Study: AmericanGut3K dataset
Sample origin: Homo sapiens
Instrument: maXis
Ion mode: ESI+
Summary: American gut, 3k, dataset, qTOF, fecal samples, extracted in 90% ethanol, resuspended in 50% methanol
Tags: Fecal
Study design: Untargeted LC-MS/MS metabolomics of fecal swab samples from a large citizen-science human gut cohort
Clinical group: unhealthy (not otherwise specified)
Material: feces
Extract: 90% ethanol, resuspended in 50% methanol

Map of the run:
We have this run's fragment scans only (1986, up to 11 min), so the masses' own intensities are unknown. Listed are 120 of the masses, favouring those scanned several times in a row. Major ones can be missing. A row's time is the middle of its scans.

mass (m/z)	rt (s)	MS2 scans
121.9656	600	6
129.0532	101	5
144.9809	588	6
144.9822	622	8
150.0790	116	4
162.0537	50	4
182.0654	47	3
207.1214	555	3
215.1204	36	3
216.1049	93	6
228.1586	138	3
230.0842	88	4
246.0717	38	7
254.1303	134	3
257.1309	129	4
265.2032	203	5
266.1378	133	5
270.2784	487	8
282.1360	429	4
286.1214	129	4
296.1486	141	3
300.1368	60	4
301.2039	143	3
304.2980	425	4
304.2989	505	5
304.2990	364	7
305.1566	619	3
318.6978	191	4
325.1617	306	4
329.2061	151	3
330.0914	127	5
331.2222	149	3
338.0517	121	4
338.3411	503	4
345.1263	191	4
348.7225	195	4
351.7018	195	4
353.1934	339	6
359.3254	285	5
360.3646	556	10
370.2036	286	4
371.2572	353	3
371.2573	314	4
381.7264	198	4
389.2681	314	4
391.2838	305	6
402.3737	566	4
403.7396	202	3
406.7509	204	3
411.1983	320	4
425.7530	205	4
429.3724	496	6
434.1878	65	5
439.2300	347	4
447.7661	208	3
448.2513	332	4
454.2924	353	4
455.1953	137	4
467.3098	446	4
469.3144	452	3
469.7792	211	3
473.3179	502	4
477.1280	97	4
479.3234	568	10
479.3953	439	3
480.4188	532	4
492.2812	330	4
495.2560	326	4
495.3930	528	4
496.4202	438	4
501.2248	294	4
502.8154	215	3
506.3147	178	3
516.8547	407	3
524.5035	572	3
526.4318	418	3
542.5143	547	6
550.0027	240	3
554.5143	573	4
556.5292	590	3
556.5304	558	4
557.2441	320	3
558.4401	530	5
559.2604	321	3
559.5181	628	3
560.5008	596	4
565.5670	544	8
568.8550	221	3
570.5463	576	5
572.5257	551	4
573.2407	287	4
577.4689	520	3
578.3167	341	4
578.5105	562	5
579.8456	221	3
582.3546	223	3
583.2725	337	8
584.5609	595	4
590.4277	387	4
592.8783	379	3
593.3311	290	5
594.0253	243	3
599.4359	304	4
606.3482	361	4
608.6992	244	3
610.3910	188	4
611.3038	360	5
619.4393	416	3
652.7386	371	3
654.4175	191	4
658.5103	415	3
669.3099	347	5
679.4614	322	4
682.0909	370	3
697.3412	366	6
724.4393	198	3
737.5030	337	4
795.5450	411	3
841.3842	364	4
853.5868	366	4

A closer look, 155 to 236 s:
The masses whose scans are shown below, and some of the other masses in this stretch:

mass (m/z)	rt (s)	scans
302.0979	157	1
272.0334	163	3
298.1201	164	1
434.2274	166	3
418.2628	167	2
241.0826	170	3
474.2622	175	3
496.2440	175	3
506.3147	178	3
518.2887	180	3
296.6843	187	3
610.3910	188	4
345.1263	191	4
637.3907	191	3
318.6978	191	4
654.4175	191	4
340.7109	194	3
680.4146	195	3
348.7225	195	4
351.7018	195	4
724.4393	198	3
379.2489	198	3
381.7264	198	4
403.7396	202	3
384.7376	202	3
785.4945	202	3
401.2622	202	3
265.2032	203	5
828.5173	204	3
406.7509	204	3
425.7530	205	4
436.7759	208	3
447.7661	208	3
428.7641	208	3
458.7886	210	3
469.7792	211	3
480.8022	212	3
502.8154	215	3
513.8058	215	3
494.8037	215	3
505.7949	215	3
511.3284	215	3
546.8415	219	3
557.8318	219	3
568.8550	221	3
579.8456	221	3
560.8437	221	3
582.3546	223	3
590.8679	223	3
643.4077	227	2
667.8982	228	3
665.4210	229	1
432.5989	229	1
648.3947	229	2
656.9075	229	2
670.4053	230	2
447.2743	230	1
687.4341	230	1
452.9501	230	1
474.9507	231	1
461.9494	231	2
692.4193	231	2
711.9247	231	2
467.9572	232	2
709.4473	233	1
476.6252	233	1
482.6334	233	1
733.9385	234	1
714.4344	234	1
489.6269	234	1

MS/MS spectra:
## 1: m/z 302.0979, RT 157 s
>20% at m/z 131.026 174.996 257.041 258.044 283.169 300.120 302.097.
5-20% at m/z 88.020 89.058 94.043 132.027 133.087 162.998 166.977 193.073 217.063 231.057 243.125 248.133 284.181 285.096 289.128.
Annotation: No formula scored well. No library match.

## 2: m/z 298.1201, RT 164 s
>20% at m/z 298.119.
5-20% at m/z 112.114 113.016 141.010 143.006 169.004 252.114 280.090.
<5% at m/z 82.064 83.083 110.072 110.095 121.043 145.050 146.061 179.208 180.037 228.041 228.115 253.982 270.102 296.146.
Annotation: Ion formula probably C15H21ClNO3+.

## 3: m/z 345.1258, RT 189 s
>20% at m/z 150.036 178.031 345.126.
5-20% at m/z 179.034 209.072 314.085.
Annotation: [M+H]+ of C18H20N2O3S, probably CNCCN1C(=O)C(O)C(c2ccc(O)cc2)Sc2ccccc21. Estimated probability 0.78. Likely class: Benzothiazepines.
Candidates for C18H20N2O3S [M+H]+, with the chance of each: 0.78 CNCCN1C(=O)C(O)C(c2ccc(O)cc2)Sc2ccccc21; 0.22 other
Peaks: 178.031 = C9H8NOS+; 314.085 = C17H16NO3S+ (loss of CH5N); 345.126 = precursor

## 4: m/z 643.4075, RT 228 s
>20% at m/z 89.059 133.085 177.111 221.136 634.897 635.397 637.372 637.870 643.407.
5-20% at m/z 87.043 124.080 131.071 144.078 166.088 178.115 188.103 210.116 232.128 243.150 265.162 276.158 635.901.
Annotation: By mass alone: 131.071 C6H11O3+, 89.059 C4H9O2+, 87.043 C4H7O2+. Commonly read as 89.059 (polyethylene glycol unit), though other structures fit. No formula scored well. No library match.

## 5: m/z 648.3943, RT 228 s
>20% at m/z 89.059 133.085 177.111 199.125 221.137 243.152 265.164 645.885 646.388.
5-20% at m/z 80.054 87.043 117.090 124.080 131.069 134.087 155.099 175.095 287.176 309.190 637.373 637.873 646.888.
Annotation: Ion formula probably C32H58NO12+. This scan alone may not settle the call. Estimated probability 0.79.
Peaks: 87.043 = C4H7O2+; 89.059 = C4H9O2+; 117.090 = C6H13O2+; 133.085 = C6H13O3+; 175.095 = C8H15O4+; 265.164 = C12H25O6+; 309.190 = C14H29O7+

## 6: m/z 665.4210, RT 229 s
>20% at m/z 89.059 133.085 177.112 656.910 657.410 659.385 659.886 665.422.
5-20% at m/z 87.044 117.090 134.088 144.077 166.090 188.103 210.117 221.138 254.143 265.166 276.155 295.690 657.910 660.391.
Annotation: Ion formula probably C32H66KO11+. This scan alone may not settle the call. Estimated probability 0.70.
Candidates for C32H66O11 [M+K]+, with the chance of each: 0.24 CCCCCCCCCCCCOCCOCCOCCOCCOCCOCCOCCOCCOCCOCCO; 0.76 other
Peaks: 87.044 = C4H7O2+; 89.059 = C4H9O2+; 117.090 = C6H13O2+; 133.085 = C6H13O3+; 665.422 = precursor

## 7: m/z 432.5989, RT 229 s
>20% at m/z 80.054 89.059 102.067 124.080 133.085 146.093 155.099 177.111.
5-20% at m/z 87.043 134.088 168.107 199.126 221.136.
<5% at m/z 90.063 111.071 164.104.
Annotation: By mass alone: 89.059 C4H9O2+, 87.043 C4H7O2+. Commonly read as 89.059 (polyethylene glycol unit), though other structures fit. No formula scored well. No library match.

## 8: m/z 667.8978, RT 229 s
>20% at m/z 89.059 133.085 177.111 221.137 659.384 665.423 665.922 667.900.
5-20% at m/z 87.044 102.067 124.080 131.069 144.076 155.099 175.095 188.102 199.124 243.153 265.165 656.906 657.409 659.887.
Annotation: By mass alone: 144.076 C5H10N3O2+, 89.059 C4H9O2+, 87.044 C4H7O2+. Commonly read as 89.059 (polyethylene glycol unit), though other structures fit. No formula scored well. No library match.

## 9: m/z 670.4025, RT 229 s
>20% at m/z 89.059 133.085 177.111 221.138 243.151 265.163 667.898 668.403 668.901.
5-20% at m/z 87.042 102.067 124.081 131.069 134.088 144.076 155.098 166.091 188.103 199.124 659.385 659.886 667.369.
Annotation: Ion formula probably C31H60NO14+. Another ion of the same compound would help confirm this. Estimated probability 0.50.
Peaks: 89.059 = C4H9O2+; 133.085 = C6H13O3+; 265.163 = C12H25O6+

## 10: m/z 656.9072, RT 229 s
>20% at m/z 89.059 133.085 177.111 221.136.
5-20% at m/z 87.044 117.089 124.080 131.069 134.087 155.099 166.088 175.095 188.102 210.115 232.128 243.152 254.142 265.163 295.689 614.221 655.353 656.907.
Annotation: By mass alone: 89.059 C4H9O2+, 87.044 C4H7O2+. Commonly read as 89.059 (polyethylene glycol unit), though other structures fit. No formula scored well. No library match.

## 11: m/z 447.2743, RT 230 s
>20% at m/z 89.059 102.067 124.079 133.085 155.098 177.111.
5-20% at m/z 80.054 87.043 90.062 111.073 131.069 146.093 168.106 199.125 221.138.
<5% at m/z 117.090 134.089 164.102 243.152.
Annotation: By mass alone: 89.059 C4H9O2+, 87.043 C4H7O2+. Commonly read as 89.059 (polyethylene glycol unit), though other structures fit. No formula scored well. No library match.

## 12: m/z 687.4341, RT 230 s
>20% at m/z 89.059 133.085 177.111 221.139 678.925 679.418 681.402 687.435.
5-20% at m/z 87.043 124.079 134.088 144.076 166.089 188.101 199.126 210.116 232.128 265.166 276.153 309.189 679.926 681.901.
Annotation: By mass alone: 144.076 C5H10N3O2+, 89.059 C4H9O2+, 87.043 C4H7O2+. Commonly read as 89.059 (polyethylene glycol unit), though other structures fit. No formula scored well. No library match.

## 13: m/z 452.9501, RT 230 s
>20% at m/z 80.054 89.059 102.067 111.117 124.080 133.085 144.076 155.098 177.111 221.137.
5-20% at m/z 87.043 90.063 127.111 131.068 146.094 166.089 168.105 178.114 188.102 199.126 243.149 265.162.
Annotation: By mass alone: 111.117 C8H15+, 89.059 C4H9O2+, 87.043 C4H7O2+. Commonly read as 89.059 (polyethylene glycol unit), though other structures fit. Candidate ion formulas, none certain: C12H17BrCl2KN4O3+ 0.24. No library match.

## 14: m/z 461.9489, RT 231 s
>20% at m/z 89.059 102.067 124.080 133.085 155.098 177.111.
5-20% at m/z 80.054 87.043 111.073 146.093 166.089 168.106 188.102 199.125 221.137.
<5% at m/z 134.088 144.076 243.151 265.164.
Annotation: By mass alone: 89.059 C4H9O2+, 87.043 C4H7O2+. Commonly read as 89.059 (polyethylene glycol unit), though other structures fit. No formula scored well. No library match.

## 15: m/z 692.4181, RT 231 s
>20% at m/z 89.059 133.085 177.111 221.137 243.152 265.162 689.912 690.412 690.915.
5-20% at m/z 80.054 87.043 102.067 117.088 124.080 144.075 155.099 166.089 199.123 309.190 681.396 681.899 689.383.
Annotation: Ion formula probably C34H62NO13+. This scan alone may not settle the call. Estimated probability 0.81.
Peaks: 87.043 = C4H7O2+; 89.059 = C4H9O2+; 133.085 = C6H13O3+; 265.162 = C12H25O6+; 309.190 = C14H29O7+

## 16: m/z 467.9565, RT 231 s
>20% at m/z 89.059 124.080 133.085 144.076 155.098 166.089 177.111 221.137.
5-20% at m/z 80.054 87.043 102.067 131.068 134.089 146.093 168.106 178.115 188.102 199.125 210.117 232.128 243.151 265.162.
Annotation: By mass alone: 89.059 C4H9O2+, 87.043 C4H7O2+. Commonly read as 89.059 (polyethylene glycol unit), though other structures fit. No formula scored well. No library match.

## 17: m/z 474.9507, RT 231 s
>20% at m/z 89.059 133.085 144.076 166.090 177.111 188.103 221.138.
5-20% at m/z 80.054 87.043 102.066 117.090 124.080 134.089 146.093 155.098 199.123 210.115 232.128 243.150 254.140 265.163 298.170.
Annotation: By mass alone: 89.059 C4H9O2+, 87.043 C4H7O2+. Commonly read as 89.059 (polyethylene glycol unit), though other structures fit. No formula scored well. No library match.

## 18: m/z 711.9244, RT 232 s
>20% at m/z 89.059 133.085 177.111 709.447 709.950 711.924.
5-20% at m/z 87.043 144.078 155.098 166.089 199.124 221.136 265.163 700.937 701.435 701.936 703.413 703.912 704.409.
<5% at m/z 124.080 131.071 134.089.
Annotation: By mass alone: 131.071 C6H11O3+, 89.059 C4H9O2+. Commonly read as 89.059 (polyethylene glycol unit), though other structures fit. No formula scored well. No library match.

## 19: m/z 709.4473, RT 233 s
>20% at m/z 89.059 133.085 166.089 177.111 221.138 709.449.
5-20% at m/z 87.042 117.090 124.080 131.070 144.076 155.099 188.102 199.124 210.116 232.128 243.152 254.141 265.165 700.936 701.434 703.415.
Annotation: Ion formula probably C34H65N2O13+. Another ion of the same compound would help confirm this. Estimated probability 0.72.
Peaks: 89.059 = C4H9O2+; 131.070 = C6H11O3+; 133.085 = C6H13O3+; 199.124 = C13H15N2+; 265.165 = C12H25O6+; 709.449 = precursor

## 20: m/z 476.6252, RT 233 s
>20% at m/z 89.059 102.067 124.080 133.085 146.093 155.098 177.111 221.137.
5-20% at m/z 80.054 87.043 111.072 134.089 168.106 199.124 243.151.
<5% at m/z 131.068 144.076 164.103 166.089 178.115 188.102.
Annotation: By mass alone: 89.059 C4H9O2+, 87.043 C4H7O2+. Commonly read as 89.059 (polyethylene glycol unit), though other structures fit. No formula scored well. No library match.

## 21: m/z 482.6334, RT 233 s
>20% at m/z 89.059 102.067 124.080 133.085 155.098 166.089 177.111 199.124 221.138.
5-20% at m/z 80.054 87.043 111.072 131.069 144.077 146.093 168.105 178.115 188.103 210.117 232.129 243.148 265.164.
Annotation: By mass alone: 89.059 C4H9O2+, 87.043 C4H7O2+. Commonly read as 89.059 (polyethylene glycol unit), though other structures fit. No formula scored well. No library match.

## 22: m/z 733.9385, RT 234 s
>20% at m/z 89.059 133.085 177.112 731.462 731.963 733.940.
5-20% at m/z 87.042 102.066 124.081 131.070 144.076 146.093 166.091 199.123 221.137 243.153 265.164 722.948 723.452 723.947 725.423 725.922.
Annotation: By mass alone: 144.076 C5H10N3O2+, 89.059 C4H9O2+. Commonly read as 89.059 (polyethylene glycol unit), though other structures fit. No formula scored well. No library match.

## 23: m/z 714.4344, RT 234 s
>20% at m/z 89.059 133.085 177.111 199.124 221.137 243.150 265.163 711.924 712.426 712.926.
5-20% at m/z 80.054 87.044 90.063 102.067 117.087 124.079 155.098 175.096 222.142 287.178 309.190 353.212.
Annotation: By mass alone: 89.059 C4H9O2+, 87.044 C4H7O2+. Commonly read as 89.059 (polyethylene glycol unit), though other structures fit. No formula scored well. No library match.

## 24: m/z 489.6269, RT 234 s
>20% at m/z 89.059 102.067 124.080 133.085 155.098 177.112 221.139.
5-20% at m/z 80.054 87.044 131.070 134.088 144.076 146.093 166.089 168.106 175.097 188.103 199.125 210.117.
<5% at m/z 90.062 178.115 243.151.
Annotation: By mass alone: 144.076 C5H10N3O2+, 89.059 C4H9O2+, 87.044 C4H7O2+. Commonly read as 89.059 (polyethylene glycol unit), though other structures fit. No formula scored well. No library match.

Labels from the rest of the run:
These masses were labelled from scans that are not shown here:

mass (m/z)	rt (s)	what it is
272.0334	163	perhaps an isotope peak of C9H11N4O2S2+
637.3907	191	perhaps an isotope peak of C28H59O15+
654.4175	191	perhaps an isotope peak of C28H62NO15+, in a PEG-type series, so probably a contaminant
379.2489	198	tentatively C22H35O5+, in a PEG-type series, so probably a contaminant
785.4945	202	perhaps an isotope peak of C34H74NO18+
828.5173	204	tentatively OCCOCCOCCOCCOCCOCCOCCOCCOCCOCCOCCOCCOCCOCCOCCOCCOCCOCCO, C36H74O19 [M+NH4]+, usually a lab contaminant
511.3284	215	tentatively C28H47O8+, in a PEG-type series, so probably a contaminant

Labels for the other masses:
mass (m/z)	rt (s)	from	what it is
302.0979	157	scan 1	unknown
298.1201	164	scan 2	tentatively C15H21ClNO3+
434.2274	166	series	likely a PEG-type polymer or detergent, one of a series 44.026 Da apart in neutral mass
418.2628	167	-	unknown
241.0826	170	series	likely a PEG-type polymer or detergent, one of a series 44.026 Da apart in neutral mass
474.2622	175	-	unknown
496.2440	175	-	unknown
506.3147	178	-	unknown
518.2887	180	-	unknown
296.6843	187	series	likely a PEG-type polymer or detergent, one of a series 44.026 Da apart in neutral mass
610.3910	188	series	likely a PEG-type polymer or detergent, one of a series 44.026 Da apart in neutral mass
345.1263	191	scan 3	likely CNCCN1C(=O)C(O)C(c2ccc(O)cc2)Sc2ccccc21, C18H20N2O3S [M+H]+
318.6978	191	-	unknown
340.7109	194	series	likely a PEG-type polymer or detergent, one of a series 44.026 Da apart in neutral mass
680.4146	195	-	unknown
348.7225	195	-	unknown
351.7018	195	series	likely a PEG-type polymer or detergent, one of a series 44.026 Da apart in neutral mass
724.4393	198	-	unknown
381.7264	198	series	likely a PEG-type polymer or detergent, one of a series 44.026 Da apart in neutral mass
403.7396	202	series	likely a PEG-type polymer or detergent, one of a series 44.026 Da apart in neutral mass
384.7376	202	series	likely a PEG-type polymer or detergent, one of a series 44.026 Da apart in neutral mass
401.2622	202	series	likely a PEG-type polymer or detergent, one of a series 44.026 Da apart in neutral mass
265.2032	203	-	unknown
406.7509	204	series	likely a PEG-type polymer or detergent, one of a series 44.026 Da apart in neutral mass
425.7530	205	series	likely a PEG-type polymer or detergent, one of a series 44.026 Da apart in neutral mass
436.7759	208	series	likely a PEG-type polymer or detergent, one of a series 44.026 Da apart in neutral mass
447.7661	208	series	likely a PEG-type polymer or detergent, one of a series 44.026 Da apart in neutral mass
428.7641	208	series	likely a PEG-type polymer or detergent, one of a series 44.026 Da apart in neutral mass
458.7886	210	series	likely a PEG-type polymer or detergent, one of a series 44.026 Da apart in neutral mass
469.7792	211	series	likely a PEG-type polymer or detergent, one of a series 44.026 Da apart in neutral mass
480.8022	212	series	likely a PEG-type polymer or detergent, one of a series 44.026 Da apart in neutral mass
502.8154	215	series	likely a PEG-type polymer or detergent, one of a series 44.026 Da apart in neutral mass
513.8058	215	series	likely a PEG-type polymer or detergent, one of a series 44.026 Da apart in neutral mass
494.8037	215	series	likely a PEG-type polymer or detergent, one of a series 44.026 Da apart in neutral mass
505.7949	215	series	likely a PEG-type polymer or detergent, one of a series 44.026 Da apart in neutral mass
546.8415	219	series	likely a PEG-type polymer or detergent, one of a series 44.026 Da apart in neutral mass
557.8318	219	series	likely a PEG-type polymer or detergent, one of a series 44.026 Da apart in neutral mass
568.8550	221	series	likely a PEG-type polymer or detergent, one of a series 44.026 Da apart in neutral mass
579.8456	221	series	likely a PEG-type polymer or detergent, one of a series 44.026 Da apart in neutral mass
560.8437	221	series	likely a PEG-type polymer or detergent, one of a series 44.026 Da apart in neutral mass
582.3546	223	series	likely a PEG-type polymer or detergent, one of a series 44.026 Da apart in neutral mass
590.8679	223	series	likely a PEG-type polymer or detergent, one of a series 44.026 Da apart in neutral mass
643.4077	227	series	likely a PEG-type polymer or detergent, one of a series 44.026 Da apart in neutral mass
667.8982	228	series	likely a PEG-type polymer or detergent, one of a series 44.026 Da apart in neutral mass
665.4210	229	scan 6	tentatively C32H66KO11+, in a PEG-type series, so probably a contaminant
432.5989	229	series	likely a PEG-type polymer or detergent, one of a series 44.026 Da apart in neutral mass
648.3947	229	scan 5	tentatively C32H58NO12+, in a PEG-type series, so probably a contaminant
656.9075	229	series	likely a PEG-type polymer or detergent, one of a series 44.026 Da apart in neutral mass
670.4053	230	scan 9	tentatively C31H60NO14+, in a PEG-type series, so probably a contaminant
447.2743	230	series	likely a PEG-type polymer or detergent, one of a series 44.026 Da apart in neutral mass
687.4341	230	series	likely a PEG-type polymer or detergent, one of a series 44.026 Da apart in neutral mass
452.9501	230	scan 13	unknown
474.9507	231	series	likely a PEG-type polymer or detergent, one of a series 44.026 Da apart in neutral mass
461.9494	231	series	likely a PEG-type polymer or detergent, one of a series 44.026 Da apart in neutral mass
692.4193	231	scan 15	tentatively C34H62NO13+, in a PEG-type series, so probably a contaminant
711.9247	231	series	likely a PEG-type polymer or detergent, one of a series 44.026 Da apart in neutral mass
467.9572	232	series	likely a PEG-type polymer or detergent, one of a series 44.026 Da apart in neutral mass
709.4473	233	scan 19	tentatively C34H65N2O13+
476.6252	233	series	likely a PEG-type polymer or detergent, one of a series 44.026 Da apart in neutral mass
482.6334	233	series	likely a PEG-type polymer or detergent, one of a series 44.026 Da apart in neutral mass
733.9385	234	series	likely a PEG-type polymer or detergent, one of a series 44.026 Da apart in neutral mass
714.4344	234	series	likely a PEG-type polymer or detergent, one of a series 44.026 Da apart in neutral mass
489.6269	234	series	likely a PEG-type polymer or detergent, one of a series 44.026 Da apart in neutral mass